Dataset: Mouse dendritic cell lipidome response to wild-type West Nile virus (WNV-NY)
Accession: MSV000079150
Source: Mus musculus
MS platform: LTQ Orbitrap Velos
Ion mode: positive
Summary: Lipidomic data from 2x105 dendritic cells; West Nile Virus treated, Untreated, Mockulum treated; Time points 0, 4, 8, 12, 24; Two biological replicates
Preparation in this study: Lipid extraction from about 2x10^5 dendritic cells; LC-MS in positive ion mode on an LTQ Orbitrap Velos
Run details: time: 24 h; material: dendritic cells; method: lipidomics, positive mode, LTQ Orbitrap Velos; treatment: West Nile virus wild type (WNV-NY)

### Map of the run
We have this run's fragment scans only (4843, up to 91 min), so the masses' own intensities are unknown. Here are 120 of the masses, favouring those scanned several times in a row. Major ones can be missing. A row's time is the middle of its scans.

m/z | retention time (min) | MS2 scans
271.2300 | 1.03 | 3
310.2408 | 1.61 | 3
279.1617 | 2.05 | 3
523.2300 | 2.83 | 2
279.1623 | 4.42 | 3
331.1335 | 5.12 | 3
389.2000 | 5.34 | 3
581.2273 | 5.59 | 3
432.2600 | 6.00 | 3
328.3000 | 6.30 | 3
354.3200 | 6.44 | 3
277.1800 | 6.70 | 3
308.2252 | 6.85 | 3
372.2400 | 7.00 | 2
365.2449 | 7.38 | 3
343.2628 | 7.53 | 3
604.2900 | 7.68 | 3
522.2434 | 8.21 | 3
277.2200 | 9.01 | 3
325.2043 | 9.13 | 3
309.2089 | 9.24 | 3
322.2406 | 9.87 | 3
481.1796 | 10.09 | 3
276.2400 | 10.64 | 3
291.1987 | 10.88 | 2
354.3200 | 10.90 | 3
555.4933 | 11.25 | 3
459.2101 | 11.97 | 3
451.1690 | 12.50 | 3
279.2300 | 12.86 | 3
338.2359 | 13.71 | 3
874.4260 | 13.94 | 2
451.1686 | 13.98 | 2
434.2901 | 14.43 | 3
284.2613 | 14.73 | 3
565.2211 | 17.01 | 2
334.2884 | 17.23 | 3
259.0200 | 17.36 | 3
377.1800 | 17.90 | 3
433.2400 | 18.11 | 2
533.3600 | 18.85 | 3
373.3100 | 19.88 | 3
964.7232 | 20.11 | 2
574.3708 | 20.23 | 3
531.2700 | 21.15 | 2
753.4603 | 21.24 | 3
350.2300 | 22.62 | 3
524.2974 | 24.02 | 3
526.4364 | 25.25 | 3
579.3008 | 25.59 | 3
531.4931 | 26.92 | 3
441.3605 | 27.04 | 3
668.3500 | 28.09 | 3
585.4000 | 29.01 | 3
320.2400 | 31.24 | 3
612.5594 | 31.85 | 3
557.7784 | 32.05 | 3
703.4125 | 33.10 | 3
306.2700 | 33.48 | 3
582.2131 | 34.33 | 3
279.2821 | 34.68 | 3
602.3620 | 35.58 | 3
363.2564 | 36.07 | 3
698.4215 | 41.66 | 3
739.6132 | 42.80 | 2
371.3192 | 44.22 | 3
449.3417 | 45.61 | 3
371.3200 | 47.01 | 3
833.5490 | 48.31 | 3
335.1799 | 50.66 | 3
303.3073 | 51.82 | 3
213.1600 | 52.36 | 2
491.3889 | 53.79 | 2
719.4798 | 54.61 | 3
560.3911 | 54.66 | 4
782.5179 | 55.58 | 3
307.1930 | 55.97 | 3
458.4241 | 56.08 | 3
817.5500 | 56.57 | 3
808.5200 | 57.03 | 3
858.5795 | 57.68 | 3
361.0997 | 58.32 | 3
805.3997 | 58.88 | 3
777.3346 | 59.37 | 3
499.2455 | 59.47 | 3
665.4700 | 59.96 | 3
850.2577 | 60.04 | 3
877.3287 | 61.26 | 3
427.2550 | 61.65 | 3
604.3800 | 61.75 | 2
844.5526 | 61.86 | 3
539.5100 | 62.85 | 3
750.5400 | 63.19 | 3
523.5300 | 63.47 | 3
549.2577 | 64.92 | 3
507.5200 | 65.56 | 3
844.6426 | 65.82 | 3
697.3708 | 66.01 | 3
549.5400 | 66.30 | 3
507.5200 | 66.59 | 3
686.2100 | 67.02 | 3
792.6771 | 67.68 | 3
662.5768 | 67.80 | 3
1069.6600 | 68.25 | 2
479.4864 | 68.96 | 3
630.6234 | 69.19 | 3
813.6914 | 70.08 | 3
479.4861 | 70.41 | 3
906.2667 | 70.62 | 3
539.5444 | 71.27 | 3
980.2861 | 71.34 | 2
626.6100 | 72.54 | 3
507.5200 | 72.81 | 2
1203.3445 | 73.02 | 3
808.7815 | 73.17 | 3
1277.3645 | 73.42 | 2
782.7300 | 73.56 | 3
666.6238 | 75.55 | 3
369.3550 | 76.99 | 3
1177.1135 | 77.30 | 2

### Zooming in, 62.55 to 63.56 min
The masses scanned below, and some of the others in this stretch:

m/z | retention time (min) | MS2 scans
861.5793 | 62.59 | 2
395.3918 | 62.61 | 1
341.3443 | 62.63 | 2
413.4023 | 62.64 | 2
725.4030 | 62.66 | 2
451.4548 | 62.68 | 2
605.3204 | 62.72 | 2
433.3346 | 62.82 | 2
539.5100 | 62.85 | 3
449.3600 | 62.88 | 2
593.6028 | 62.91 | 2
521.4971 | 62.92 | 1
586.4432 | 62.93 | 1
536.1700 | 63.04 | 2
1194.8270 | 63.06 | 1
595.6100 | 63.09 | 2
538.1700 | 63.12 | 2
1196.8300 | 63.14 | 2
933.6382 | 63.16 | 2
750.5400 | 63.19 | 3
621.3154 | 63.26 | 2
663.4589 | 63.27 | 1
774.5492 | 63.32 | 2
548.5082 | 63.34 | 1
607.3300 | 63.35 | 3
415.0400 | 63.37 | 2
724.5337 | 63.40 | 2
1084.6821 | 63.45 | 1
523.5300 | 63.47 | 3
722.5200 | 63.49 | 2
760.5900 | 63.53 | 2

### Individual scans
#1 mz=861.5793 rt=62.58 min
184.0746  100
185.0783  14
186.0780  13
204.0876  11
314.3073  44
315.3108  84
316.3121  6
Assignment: A weak lead: PC 40:9;O, C48H78NO9P, [M+NH4]+. A better scan would help confirm this.
Peaks: 184.0746: C5H15NO4P+; 204.0876: C8H14NO5+; 314.3073: C19H40NO2+

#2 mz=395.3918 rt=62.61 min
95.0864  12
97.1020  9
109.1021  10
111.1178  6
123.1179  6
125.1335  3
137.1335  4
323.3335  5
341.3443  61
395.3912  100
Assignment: Best ion formula, uncertain: C26H51O2+.
Peaks: 95.0864: C7H11+; 97.1020: C7H13+; 109.1021: C8H13+; 111.1178: C8H15+; 123.1179: C9H15+; 125.1335: C9H17+; 137.1335: C10H17+; 323.3335: C22H43O+ (C4H8O lost); 341.3443: C22H45O2+ (C4H6 lost); 395.3912: C26H51O2+ (precursor)

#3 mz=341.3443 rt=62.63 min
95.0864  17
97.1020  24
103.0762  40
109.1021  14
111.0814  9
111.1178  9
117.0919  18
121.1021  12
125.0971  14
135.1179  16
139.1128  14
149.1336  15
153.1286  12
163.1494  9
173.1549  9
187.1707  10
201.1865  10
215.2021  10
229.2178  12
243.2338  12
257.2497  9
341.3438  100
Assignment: The ion is C22H45O2+. Class: Fatty Acyls.
Peaks: 95.0864: C7H11+; 97.1020: C7H13+; 103.0762: C5H11O2+; 109.1021: C8H13+; 111.0814: C7H11O+; 111.1178: C8H15+; 117.0919: C6H13O2+; 121.1021: C9H13+; 125.0971: C8H13O+; 135.1179: C10H15+; 139.1128: C9H15O+; 149.1336: C11H17+; 153.1286: C10H17O+; 163.1494: C12H19+; 173.1549: C10H21O2+ (C12H24 lost); 187.1707: C11H23O2+ (C11H22 lost); 201.1865: C12H25O2+ (C10H20 lost); 215.2021: C13H27O2+ (C9H18 lost); 229.2178: C14H29O2+ (C8H16 lost); 243.2338: C15H31O2+ (C7H14 lost); 257.2497: C16H33O2+ (C6H12 lost); 341.3438: C22H45O2+ (precursor)

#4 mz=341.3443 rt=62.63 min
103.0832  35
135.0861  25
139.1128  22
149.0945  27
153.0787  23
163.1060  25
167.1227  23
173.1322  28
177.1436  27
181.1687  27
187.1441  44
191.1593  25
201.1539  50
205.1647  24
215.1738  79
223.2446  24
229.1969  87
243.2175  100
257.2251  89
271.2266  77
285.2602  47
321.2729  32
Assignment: Best ion formula, uncertain: C22H45O2+. Much of the strong signal is not assigned to this ion.

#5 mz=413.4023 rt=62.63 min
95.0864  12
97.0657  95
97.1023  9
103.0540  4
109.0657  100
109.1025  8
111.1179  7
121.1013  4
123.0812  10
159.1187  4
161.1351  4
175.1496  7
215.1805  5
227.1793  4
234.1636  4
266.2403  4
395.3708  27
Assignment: C26H53O3+; most likely C26H52O3 as [M+H]+. No structure assigned.
Peaks: 95.0864: C7H11+; 97.0657: C6H9O+; 97.1023: C7H13+; 109.0657: C7H9O+; 109.1025: C8H13+; 111.1179: C8H15+; 121.1013: C9H13+; 123.0812: C8H11O+; 175.1496: C13H19+

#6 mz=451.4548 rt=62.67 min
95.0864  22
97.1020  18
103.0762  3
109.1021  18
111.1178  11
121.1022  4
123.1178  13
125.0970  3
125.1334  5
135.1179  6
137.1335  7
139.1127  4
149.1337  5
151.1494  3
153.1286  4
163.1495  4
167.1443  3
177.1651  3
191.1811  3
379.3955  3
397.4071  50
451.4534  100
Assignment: Level 4: C30H59O2+.
Peaks: 95.0864: C7H11+; 97.1020: C7H13+; 103.0762: C5H11O2+; 109.1021: C8H13+; 111.1178: C8H15+; 121.1022: C9H13+; 123.1178: C9H15+; 125.0970: C8H13O+; 125.1334: C9H17+; 135.1179: C10H15+; 137.1335: C10H17+; 139.1127: C9H15O+; 149.1337: C11H17+; 151.1494: C11H19+; 153.1286: C10H17O+; 163.1495: C12H19+; 167.1443: C11H19O+; 177.1651: C13H21+; 191.1811: C14H23+; 379.3955: C26H51O+ (C4H8O lost); 397.4071: C26H53O2+ (C4H6 lost); 451.4534: C30H59O2+ (precursor)

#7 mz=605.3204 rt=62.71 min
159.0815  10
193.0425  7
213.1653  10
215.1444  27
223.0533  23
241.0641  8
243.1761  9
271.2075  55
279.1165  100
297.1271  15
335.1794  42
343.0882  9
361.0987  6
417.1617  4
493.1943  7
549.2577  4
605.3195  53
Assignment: Putatively Bis (2,4-di-tert-butylphenyl) pentaerythritol diphosphite (C33H50O6P2, [M+H]+): CC(C)(C)c1ccc(OP2OCC3(CO2)COP(Oc2ccc(C(C)(C)C)cc2C(C)(C)C)OC3)c(C(C)(C)C)c1.
Peaks: 159.0815: C11H11O+; 213.1653: C16H21+; 215.1444: C15H19O+; 223.0533: C11H12O3P+; 243.1761: C17H23O+; 271.2075: C19H27O+; 279.1165: C15H20O3P+; 335.1794: C19H28O3P+; 605.3195: C33H51O6P2+ (precursor)

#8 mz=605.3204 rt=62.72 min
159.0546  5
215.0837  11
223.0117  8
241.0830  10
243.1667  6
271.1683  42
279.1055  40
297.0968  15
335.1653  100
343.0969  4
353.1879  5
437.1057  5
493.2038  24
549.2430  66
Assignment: The ion is C33H51O6P2+. A better scan would help confirm this.

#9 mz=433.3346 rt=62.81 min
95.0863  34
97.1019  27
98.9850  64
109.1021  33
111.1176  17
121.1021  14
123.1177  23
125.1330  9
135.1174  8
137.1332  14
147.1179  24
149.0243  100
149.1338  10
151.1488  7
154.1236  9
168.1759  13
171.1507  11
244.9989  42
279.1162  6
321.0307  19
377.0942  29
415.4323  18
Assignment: Best ion formula, uncertain: C27H45O4+.
Peaks: 95.0863: C7H11+; 97.1019: C7H13+; 109.1021: C8H13+; 111.1176: C8H15+; 121.1021: C9H13+; 123.1177: C9H15+; 125.1330: C9H17+; 135.1174: C10H15+; 137.1332: C10H17+; 147.1179: C11H15+; 149.0243: C8H5O3+; 149.1338: C11H17+; 151.1488: C11H19+

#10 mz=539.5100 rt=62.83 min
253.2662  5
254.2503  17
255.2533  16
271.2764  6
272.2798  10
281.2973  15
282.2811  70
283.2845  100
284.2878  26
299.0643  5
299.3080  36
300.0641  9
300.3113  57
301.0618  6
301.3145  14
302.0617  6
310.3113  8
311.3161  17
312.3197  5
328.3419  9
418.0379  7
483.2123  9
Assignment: Best ion formula, uncertain: C34H67O4+. This spectrum alone may not be enough to confirm it. Much of the strong signal is not assigned to this ion.

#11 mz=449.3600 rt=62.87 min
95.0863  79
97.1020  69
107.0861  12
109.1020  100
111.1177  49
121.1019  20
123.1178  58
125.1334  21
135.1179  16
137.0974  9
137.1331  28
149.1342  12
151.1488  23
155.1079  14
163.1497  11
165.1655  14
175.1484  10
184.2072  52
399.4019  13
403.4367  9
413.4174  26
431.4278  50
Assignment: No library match. Tentative formulas, best first: C27H49N2OS+ 0.09. Small ions: 165.1655 C12H21+, 163.1497 C12H19+, 155.1079 C9H15O2+, 151.1488 C11H19+, 149.1342 C11H17+, 137.1331 C10H17+, 137.0974 C9H13O+, 135.1179 C10H15+, 125.1334 C9H17+, 123.1178 C9H15+, 121.1019 C9H13+, 111.1177 C8H15+, 109.1020 C8H13+, 107.0861 C8H11+, 97.1020 C7H13+, 95.0863 C7H11+.

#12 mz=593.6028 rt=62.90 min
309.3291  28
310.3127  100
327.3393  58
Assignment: [M+H]+ of C38H76N2O2; probably CCCCCCCCCCCCCCCCCC(=O)NCCNC(=O)CCCCCCCCCCCCCCCCC or a near isomer. Class: Fatty Acyls.
Peaks: 309.3291: C20H41N2+; 310.3127: C20H40NO+; 327.3393: C20H43N2O+

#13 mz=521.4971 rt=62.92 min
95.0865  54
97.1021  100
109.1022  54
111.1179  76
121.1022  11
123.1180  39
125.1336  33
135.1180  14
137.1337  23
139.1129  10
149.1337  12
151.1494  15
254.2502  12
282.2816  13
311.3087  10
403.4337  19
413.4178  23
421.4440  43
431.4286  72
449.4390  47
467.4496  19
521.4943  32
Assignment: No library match. Tentative formulas, best first: C34H65O3+ 0.79. If C34H65O3+: assigned ions: 467.4496 C30H59O3+, 449.4390 C30H57O2+, 431.4286 C30H55O+, 421.4440 C29H57O+, 403.4337 C29H55+, 151.1494 C11H19+, 149.1337 C11H17+, 139.1129 C9H15O+, 137.1337 C10H17+, 135.1180 C10H15+, 125.1336 C9H17+, 123.1180 C9H15+, 121.1022 C9H13+, 111.1179 C8H15+, 109.1022 C8H13+, 97.1021 C7H13+, 95.0865 C7H11+.

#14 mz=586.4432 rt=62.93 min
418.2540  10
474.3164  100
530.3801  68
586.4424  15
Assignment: C36H61NO3P+; most likely C36H60NO3P as [M+H]+. No structure assigned. Class: Benzene and substituted derivatives. A better scan would help confirm this.
Peaks: 418.2540: C24H37NO3P+ (C12H24 lost); 474.3164: C28H45NO3P+ (C8H16 lost); 530.3801: C32H53NO3P+ (C4H8 lost); 586.4424: C36H61NO3P+ (precursor)
Ranked candidates for C36H60NO3P [M+H]+: CCCCN(CCCC)P(=O)(Oc1ccc(C(C)(C)C)cc1C(C)(C)C)Oc1ccc(C(C)(C)C)cc1C(C)(C)C (in silico) 0.09; CC(C)(C)c1cc(C(C)(C)C)c(OP(N)(=O)Oc2c(C(C)(C)C)cc(C(C)(C)C)cc2C(C)(C)C)c(C(C)(C)C)c1 (in silico) 0.03; not listed 0.88

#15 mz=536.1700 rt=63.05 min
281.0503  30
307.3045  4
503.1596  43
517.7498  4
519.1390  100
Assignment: Reads as siloxane background ion. A better scan would help confirm this.

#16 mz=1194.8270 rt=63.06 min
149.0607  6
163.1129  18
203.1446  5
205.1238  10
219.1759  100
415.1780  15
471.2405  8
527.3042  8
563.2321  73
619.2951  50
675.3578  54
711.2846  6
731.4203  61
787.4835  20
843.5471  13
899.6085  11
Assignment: [M+NH4]+ of C73H108O12; best candidate, uncertain: Antioxidant 1010, CC(C)(C)c1cc(CCC(=O)OCC(COC(=O)CCc2cc(C(C)(C)C)c(O)c(C(C)(C)C)c2)(COC(=O)CCc2cc(C(C)(C)C)c(O)c(C(C)(C)C)c2)COC(=O)CCc2cc(C(C)(C)C)c(O)c(C(C)(C)C)c2)cc(C(C)(C)C)c1O.
Peaks: 149.0607: C9H9O2+; 163.1129: C11H15O+; 203.1446: C14H19O+; 205.1238: C13H17O2+; 219.1759: C15H23O+; 415.1780: C23H27O7+; 471.2405: C27H35O7+; 675.3578: C40H51O9+; 731.4203: C44H59O9+; 787.4835: C48H67O9+; 843.5471: C52H75O9+; 899.6085: C56H83O9+
Ranked candidates for C73H108O12 [M+NH4]+: Antioxidant 1010, CC(C)(C)c1cc(CCC(=O)OCC(COC(=O)CCc2cc(C(C)(C)C)c(O)c(C(C)(C)C)c2)(COC(=O)CCc2cc(C(C)(C)C)c(O)c(C(C)(C)C)c2)COC(=O)CCc2cc(C(C)(C)C)c(O)c(C(C)(C)C)c2)cc(C(C)(C)C)c1O 0.67; not listed 0.33

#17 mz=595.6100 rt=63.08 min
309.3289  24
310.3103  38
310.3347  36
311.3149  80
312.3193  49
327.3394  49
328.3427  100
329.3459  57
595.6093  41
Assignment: Best ion formula, uncertain: C38H77N2O2+. The selected precursor is its M+2 isotope peak.

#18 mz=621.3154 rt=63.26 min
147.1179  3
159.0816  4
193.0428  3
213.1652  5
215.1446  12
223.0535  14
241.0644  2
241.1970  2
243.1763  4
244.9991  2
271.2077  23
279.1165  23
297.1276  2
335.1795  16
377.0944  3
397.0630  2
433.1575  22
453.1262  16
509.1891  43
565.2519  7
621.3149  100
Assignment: C33H51O7P2+; most likely C33H50O7P2 as [M+H]+. No structure assigned. Class: Benzene and substituted derivatives.
Peaks: 147.1179: C11H15+; 159.0816: C11H11O+; 213.1652: C16H21+; 215.1446: C15H19O+; 223.0535: C11H12O3P+; 241.0644: C11H14O4P+; 241.1970: C18H25+; 243.1763: C17H23O+; 244.9991: C5H11O7P2+; 271.2077: C19H27O+; 279.1165: C15H20O3P+; 297.1276: C15H22O4P+; 335.1795: C19H28O3P+; 377.0944: C15H23O7P2+; 397.0630: C17H19O7P2+; 433.1575: C19H31O7P2+ (C14H20 lost); 453.1262: C21H27O7P2+ (C12H24 lost); 509.1891: C25H35O7P2+ (C8H16 lost); 565.2519: C29H43O7P2+ (C4H8 lost); 621.3149: C33H51O7P2+ (precursor)

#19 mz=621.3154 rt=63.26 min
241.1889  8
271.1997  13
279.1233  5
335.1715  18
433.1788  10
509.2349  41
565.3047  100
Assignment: The ion is C33H51O7P2+. A better scan would help confirm this. Much of the strong signal is not assigned to this ion.

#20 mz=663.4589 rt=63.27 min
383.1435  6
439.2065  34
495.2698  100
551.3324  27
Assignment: Neutral formula C42H63O4P ([M+H]+); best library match Tris(2,4-di-tert-butylphenyl)phosphate, SMILES CC(C)(C)c1ccc(OP(=O)(Oc2ccc(C(C)(C)C)cc2C(C)(C)C)Oc2ccc(C(C)(C)C)cc2C(C)(C)C)c(C(C)(C)C)c1. Belongs to Organic phosphoric acids and derivatives.
Peaks: 383.1435: C22H24O4P+; 439.2065: C26H32O4P+; 495.2698: C30H40O4P+ (C12H24 lost); 551.3324: C34H48O4P+ (C8H16 lost)

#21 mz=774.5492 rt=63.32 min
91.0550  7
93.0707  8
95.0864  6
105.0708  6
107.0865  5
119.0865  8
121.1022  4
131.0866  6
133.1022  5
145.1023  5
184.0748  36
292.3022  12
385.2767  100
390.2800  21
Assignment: The ion is C45H77NO7P+. Class: Glycerophospholipids.
Peaks: 91.0550: C7H7+; 93.0707: C7H9+; 95.0864: C7H11+; 105.0708: C8H9+; 107.0865: C8H11+; 119.0865: C9H11+; 121.1022: C9H13+; 131.0866: C10H11+; 133.1022: C10H13+; 145.1023: C11H13+; 184.0748: C5H15NO4P+; 292.3022: C20H38N+; 385.2767: C25H37O3+; 390.2800: C20H41NO4P+

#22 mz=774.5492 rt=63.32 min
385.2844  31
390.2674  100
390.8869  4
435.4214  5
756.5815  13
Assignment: The ion is C45H77NO7P+. Class: Glycerophospholipids. A better scan would help confirm this.
Peaks: 390.2674: C23H36NO4+; 435.4214: C29H55O2+

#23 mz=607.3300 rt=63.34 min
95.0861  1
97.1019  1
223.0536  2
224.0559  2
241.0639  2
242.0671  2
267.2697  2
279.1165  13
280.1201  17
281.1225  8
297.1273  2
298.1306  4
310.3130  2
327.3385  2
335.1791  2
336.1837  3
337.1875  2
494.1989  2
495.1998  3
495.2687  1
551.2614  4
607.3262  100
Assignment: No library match. Formula: undetermined. Small ions: 97.1019 C7H13+, 95.0861 C7H11+.

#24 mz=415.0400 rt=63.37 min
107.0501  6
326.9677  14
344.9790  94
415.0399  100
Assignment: Reads as inorganic or metal-containing ion.

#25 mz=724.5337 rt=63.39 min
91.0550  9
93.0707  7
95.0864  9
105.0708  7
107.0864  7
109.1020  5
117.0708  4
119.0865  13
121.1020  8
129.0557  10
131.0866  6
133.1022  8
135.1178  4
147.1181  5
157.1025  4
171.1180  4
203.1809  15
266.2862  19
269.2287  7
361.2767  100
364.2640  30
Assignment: The ion is C41H75NO7P+. Class: Glycerophospholipids.
Peaks: 91.0550: C7H7+; 93.0707: C7H9+; 95.0864: C7H11+; 105.0708: C8H9+; 107.0864: C8H11+; 109.1020: C8H13+; 117.0708: C9H9+; 119.0865: C9H11+; 121.1020: C9H13+; 129.0557: C6H9O3+; 131.0866: C10H11+; 133.1022: C10H13+; 135.1178: C10H15+; 147.1181: C11H15+; 157.1025: C12H13+; 171.1180: C13H15+; 203.1809: C15H23+; 266.2862: C18H36N+; 269.2287: C20H29+; 361.2767: C23H37O3+; 364.2640: C18H39NO4P+

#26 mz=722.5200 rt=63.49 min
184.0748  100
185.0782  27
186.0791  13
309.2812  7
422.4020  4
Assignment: The ion is C41H73NO7P+. Class: Glycerophospholipids.
Peaks: 184.0748: C5H15NO4P+; 309.2812: C20H37O2+; 422.4020: C27H52NO2+

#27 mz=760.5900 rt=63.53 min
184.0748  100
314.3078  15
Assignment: [M+H]+ of PC 34:1, C42H82NO8P (rule-based lipid annotation).
Peaks: 184.0748: C5H15NO4P+; 314.3078: C19H40NO2+

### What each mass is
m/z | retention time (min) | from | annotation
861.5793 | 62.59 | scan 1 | tentatively PC 40:9;O, C48H78NO9P [M+NH4]+
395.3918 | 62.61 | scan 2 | tentatively C26H51O2+
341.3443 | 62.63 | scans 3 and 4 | C22H45O2+
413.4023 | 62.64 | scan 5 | probably C26H52O3 [M+H]+
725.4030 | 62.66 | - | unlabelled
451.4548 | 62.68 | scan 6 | C30H59O2+
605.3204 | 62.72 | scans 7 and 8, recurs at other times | putatively Bis (2,4-di-tert-butylphenyl) pentaerythritol diphosphite, C33H50O6P2 [M+H]+, usually a lab contaminant (perhaps background, or a peak's tail)
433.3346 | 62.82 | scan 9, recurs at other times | tentatively C27H45O4+ (perhaps background, or a peak's tail)
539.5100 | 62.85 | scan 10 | tentatively C34H67O4+ (the spectrum may be mixed)
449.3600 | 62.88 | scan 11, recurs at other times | unlabelled (perhaps background, or a peak's tail)
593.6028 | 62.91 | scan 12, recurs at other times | likely CCCCCCCCCCCCCCCCCC(=O)NCCNC(=O)CCCCCCCCCCCCCCCCC or an isomer, C38H76N2O2 [M+H]+, usually a lab contaminant (perhaps background, or a peak's tail)
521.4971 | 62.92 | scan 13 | unlabelled
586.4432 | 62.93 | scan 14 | probably C36H60NO3P [M+H]+
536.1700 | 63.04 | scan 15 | probably a siloxane background ion
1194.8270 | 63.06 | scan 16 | tentatively Antioxidant 1010, C73H108O12 [M+NH4]+, usually a lab contaminant
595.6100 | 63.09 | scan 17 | perhaps an isotope peak of C38H77N2O2+
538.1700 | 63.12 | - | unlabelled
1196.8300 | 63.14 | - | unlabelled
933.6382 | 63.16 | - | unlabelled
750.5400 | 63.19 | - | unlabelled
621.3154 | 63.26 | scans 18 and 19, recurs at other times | probably C33H50O7P2 [M+H]+ (perhaps background, or a peak's tail)
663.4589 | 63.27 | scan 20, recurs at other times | putatively Tris(2,4-di-tert-butylphenyl)phosphate, C42H63O4P [M+H]+, usually a lab contaminant (perhaps background, or a peak's tail)
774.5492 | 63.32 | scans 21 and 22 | C45H77NO7P+
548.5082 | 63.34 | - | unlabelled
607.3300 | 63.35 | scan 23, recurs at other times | unlabelled (perhaps background, or a peak's tail)
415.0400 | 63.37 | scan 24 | probably an inorganic or metal-containing ion
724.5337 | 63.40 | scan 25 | C41H75NO7P+
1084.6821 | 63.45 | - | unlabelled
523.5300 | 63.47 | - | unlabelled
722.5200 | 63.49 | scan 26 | C41H73NO7P+
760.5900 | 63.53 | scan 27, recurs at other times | PC 34:1, C42H82NO8P [M+H]+ (perhaps background, or a peak's tail)